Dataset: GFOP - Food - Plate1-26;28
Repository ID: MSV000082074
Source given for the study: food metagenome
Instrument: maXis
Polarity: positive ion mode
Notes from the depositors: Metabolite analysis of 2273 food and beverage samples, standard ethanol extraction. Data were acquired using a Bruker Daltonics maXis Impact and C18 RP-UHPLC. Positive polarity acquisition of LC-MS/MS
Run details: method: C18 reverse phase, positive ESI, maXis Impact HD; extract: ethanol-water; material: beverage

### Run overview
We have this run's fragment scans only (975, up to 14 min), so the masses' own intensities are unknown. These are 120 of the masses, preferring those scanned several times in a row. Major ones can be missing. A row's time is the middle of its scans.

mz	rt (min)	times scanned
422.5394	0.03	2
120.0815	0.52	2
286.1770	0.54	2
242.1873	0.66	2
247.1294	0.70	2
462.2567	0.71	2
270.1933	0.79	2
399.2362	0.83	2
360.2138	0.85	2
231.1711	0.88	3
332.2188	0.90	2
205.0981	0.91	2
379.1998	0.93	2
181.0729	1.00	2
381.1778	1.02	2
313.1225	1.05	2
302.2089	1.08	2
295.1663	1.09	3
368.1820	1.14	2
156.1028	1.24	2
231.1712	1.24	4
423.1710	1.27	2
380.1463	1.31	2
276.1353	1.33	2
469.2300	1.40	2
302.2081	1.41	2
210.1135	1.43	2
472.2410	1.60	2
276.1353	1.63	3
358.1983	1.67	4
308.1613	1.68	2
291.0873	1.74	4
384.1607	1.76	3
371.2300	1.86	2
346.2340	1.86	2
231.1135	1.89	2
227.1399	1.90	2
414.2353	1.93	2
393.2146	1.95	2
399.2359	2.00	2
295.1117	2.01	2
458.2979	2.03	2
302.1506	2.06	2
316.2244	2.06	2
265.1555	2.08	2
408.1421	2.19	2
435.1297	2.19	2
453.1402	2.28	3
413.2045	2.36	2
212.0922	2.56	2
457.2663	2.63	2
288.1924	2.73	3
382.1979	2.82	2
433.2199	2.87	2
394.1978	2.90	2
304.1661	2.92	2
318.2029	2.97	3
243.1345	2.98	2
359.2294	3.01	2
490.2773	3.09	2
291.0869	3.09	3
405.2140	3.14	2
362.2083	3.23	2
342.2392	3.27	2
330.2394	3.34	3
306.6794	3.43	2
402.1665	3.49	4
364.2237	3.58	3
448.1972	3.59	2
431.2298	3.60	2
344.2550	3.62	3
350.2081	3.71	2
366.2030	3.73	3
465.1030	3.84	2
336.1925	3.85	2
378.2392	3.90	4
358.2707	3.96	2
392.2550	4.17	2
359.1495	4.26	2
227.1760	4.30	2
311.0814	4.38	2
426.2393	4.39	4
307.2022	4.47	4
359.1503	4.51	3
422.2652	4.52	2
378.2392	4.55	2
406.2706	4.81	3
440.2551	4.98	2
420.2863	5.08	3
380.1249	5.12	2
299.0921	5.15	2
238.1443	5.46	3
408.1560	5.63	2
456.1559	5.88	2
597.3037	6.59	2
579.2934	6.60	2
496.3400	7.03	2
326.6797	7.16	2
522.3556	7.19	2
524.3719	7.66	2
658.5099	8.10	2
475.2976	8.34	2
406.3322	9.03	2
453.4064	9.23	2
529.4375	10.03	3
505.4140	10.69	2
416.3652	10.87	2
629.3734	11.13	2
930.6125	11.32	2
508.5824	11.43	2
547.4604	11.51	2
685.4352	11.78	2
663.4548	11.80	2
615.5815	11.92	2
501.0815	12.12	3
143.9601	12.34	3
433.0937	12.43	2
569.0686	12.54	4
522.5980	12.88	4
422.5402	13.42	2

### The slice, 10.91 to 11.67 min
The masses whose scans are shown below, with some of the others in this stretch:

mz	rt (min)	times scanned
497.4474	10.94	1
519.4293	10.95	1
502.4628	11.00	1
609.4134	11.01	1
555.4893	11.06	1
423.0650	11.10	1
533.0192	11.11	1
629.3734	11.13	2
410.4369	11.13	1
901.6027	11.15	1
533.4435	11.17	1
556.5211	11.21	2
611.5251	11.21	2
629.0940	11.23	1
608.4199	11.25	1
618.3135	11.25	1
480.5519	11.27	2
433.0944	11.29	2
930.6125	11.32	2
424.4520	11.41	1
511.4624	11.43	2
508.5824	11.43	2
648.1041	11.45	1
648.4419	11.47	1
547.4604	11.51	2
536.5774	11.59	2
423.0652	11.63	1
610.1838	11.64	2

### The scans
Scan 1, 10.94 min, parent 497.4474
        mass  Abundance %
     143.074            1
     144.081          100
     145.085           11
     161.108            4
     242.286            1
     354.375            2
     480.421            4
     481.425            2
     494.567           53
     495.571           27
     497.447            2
[M+H]+ of C33H56N2O; a weak lead is Tricosanoic acid tryptamide, CCCCCCCCCCCCCCCCCCCCCCC(=O)NCCc1c[nH]c2ccccc12 or something close to it. Likely class: Indoles and derivatives.
Assigned peaks: m/z 144.081 C10H10N+; m/z 480.421 C33H54NO+; m/z 497.447 C33H57N2O+ (precursor)

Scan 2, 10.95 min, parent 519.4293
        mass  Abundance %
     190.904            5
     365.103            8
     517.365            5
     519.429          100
Appears at about the same time as scan 1, and together they fit one molecule, C33H56N2O, as [M+H]+ there and [M+Na]+ here. The ion is then C33H56N2NaO+.

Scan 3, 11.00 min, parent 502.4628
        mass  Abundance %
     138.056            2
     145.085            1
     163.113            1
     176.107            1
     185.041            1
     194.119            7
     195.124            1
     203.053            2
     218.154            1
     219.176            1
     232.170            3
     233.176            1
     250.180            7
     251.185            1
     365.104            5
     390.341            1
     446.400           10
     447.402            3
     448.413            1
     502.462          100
Best ion formula, uncertain: C33H60NO2+.
Ranked candidates for C33H59NO2 [M+H]+: 11% CCCCCCCCCCCCCCCCCCN(C)C(=O)Cc1c(C)cc(C(C)(C)C)c(O)c1C; 3% 3-(3,5-ditert-butyl-4-hydroxyphenyl)-N-hexadecylpropanamide, CCCCCCCCCCCCCCCCNC(=O)CCc1cc(C(C)(C)C)c(O)c(C(C)(C)C)c1; 86% not listed
Assigned peaks: m/z 138.056 C7H8NO2+; m/z 163.113 C11H15O+; m/z 176.107 C11H14NO+; m/z 194.119 C11H16NO2+; m/z 219.176 C15H23O+; m/z 232.170 C15H22NO+; m/z 250.180 C15H24NO2+; m/z 390.341 C25H44NO2+; m/z 446.400 C29H52NO2+; m/z 502.462 C33H60NO2+ (precursor)

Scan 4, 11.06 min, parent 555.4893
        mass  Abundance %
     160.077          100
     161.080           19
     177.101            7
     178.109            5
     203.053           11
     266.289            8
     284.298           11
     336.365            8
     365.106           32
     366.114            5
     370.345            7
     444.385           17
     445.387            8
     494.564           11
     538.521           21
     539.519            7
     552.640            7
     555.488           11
[M+H]+ of C36H62N2O2; a weak lead is N-[2-(5-hydroxy-1H-indol-3-yl)ethyl]hexacosanamide, CCCCCCCCCCCCCCCCCCCCCCCCCC(=O)NCCc1c[nH]c2ccc(O)cc12 or something close to it.
Assigned peaks: m/z 160.077 C10H10NO+; m/z 336.365 C23H46N+; m/z 444.385 C29H50NO2+; m/z 555.488 C36H63N2O2+ (precursor)

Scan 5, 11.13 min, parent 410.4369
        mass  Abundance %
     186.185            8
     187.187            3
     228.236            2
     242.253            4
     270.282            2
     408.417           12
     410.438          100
Composition C27H56NO+; not identified further. This scan alone may not settle the call.

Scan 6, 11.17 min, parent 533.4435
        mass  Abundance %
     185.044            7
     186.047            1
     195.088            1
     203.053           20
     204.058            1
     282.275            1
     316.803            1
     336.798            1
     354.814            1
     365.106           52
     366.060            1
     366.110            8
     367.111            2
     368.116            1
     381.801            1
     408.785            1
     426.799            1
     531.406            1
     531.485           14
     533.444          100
Composition C34H58N2NaO+; not identified further. Another ion of the same compound would help confirm this.

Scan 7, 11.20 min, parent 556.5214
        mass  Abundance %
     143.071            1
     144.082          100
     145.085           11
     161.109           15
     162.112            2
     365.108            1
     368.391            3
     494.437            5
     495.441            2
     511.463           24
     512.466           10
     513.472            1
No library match. Ranked ion formulas (unconfirmed): C36H66N3O+, score 0.35. Neutral losses: C2H7N to 511.463. Fragments with one fitting formula: 144.082 C10H10N+.

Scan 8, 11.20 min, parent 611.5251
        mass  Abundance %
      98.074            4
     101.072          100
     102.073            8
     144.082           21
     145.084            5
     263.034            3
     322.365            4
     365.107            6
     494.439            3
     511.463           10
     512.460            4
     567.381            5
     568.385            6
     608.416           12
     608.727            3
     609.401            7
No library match. No confident formula. Fragments with one fitting formula: 144.082 C10H10N+, 101.072 C4H9N2O+.

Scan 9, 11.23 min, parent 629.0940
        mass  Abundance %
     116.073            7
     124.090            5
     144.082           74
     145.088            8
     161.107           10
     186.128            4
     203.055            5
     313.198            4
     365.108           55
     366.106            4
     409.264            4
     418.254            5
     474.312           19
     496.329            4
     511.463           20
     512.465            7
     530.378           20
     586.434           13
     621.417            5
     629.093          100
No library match. Ranked ion formulas (unconfirmed): C24H25N2O16S+, score 0.12. Fragments with one fitting formula: 144.082 C10H10N+.

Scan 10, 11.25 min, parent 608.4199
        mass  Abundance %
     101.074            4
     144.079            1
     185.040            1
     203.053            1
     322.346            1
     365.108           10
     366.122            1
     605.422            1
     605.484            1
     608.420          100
Best ion formula, uncertain: C36H60NNaO3P+. Another ion of the same compound would help confirm this.

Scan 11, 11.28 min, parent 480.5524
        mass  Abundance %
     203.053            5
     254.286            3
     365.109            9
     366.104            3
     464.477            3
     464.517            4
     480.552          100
Best ion formula, uncertain: C33H70N+. This scan alone may not settle the call.

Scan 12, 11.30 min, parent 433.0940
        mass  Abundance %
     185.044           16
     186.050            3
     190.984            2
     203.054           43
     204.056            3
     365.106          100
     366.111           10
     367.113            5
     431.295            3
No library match. Ranked ion formulas (unconfirmed): C19H22NaO8S+, score 0.31.

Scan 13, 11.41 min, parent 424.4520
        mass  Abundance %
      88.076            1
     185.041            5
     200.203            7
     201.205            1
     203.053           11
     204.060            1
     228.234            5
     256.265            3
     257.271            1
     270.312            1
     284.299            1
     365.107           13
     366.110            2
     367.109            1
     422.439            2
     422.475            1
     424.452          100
Composition C28H58NO+; not identified further. This scan alone may not settle the call.

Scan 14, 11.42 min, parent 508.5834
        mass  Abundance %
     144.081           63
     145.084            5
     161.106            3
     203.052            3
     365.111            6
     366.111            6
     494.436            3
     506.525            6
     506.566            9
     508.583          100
Best ion formula, uncertain: C35H74N+. This scan alone may not settle the call.

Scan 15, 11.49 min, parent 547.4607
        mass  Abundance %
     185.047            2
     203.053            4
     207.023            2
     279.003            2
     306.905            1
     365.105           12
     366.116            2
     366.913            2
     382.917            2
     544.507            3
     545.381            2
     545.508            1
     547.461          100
Composition C35H60N2NaO+; not identified further. Another ion of the same compound would help confirm this.

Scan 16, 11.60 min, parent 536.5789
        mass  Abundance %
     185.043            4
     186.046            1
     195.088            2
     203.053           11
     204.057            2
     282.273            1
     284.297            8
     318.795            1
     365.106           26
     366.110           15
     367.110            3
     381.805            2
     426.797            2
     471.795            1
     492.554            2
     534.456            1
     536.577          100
Best ion formula, uncertain: C36H74NO+. This scan alone may not settle the call.

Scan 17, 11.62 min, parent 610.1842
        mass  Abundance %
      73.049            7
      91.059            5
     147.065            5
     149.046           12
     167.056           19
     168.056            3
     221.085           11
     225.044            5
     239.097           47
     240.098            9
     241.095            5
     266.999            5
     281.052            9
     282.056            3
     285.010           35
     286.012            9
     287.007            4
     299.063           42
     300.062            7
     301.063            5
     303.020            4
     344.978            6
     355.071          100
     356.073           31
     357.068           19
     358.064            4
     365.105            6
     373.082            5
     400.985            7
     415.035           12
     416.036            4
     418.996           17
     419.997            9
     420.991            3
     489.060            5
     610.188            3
Reads as siloxane background ion. This scan alone may not settle the call.

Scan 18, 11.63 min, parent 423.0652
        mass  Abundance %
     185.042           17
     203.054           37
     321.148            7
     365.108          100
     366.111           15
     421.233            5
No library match. Ranked ion formulas (unconfirmed): C14H21ClNaO11+, score 0.08.

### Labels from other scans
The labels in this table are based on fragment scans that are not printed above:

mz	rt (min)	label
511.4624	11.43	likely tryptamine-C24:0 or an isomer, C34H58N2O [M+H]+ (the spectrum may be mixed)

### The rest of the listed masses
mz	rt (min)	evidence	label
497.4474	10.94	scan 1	tentatively Tricosanoic acid tryptamide or an isomer, C33H56N2O [M+H]+
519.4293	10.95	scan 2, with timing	probably [M+Na]+ of the molecule that gives 497.4474 (tentatively Tricosanoic acid tryptamide or an isomer)
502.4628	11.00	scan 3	tentatively C33H60NO2+
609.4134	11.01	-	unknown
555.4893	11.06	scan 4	tentatively N-[2-(5-hydroxy-1H-indol-3-yl)ethyl]hexacosanamide or an isomer, C36H62N2O2 [M+H]+
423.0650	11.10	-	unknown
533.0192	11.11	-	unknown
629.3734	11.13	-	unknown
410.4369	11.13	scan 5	probably C27H56NO+
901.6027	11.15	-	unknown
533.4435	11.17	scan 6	probably C34H58N2NaO+
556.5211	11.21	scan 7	unknown
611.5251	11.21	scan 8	unknown
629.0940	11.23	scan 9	unknown
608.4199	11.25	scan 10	tentatively C36H60NNaO3P+
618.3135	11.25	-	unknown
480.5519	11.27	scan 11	tentatively C33H70N+
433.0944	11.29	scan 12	unknown
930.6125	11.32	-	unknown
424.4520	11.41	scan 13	probably C28H58NO+
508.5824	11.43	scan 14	tentatively C35H74N+
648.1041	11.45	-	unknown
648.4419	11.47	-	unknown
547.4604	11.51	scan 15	probably C35H60N2NaO+
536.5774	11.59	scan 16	tentatively C36H74NO+
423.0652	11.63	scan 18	unknown
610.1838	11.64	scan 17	probably a siloxane background ion

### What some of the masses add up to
- At 10.94 min, 2 masses probably come from one molecule, tentatively Tricosanoic acid tryptamide or an isomer (C33H56N2O): 497.4474 [M+H]+ and 519.4293 [M+Na]+.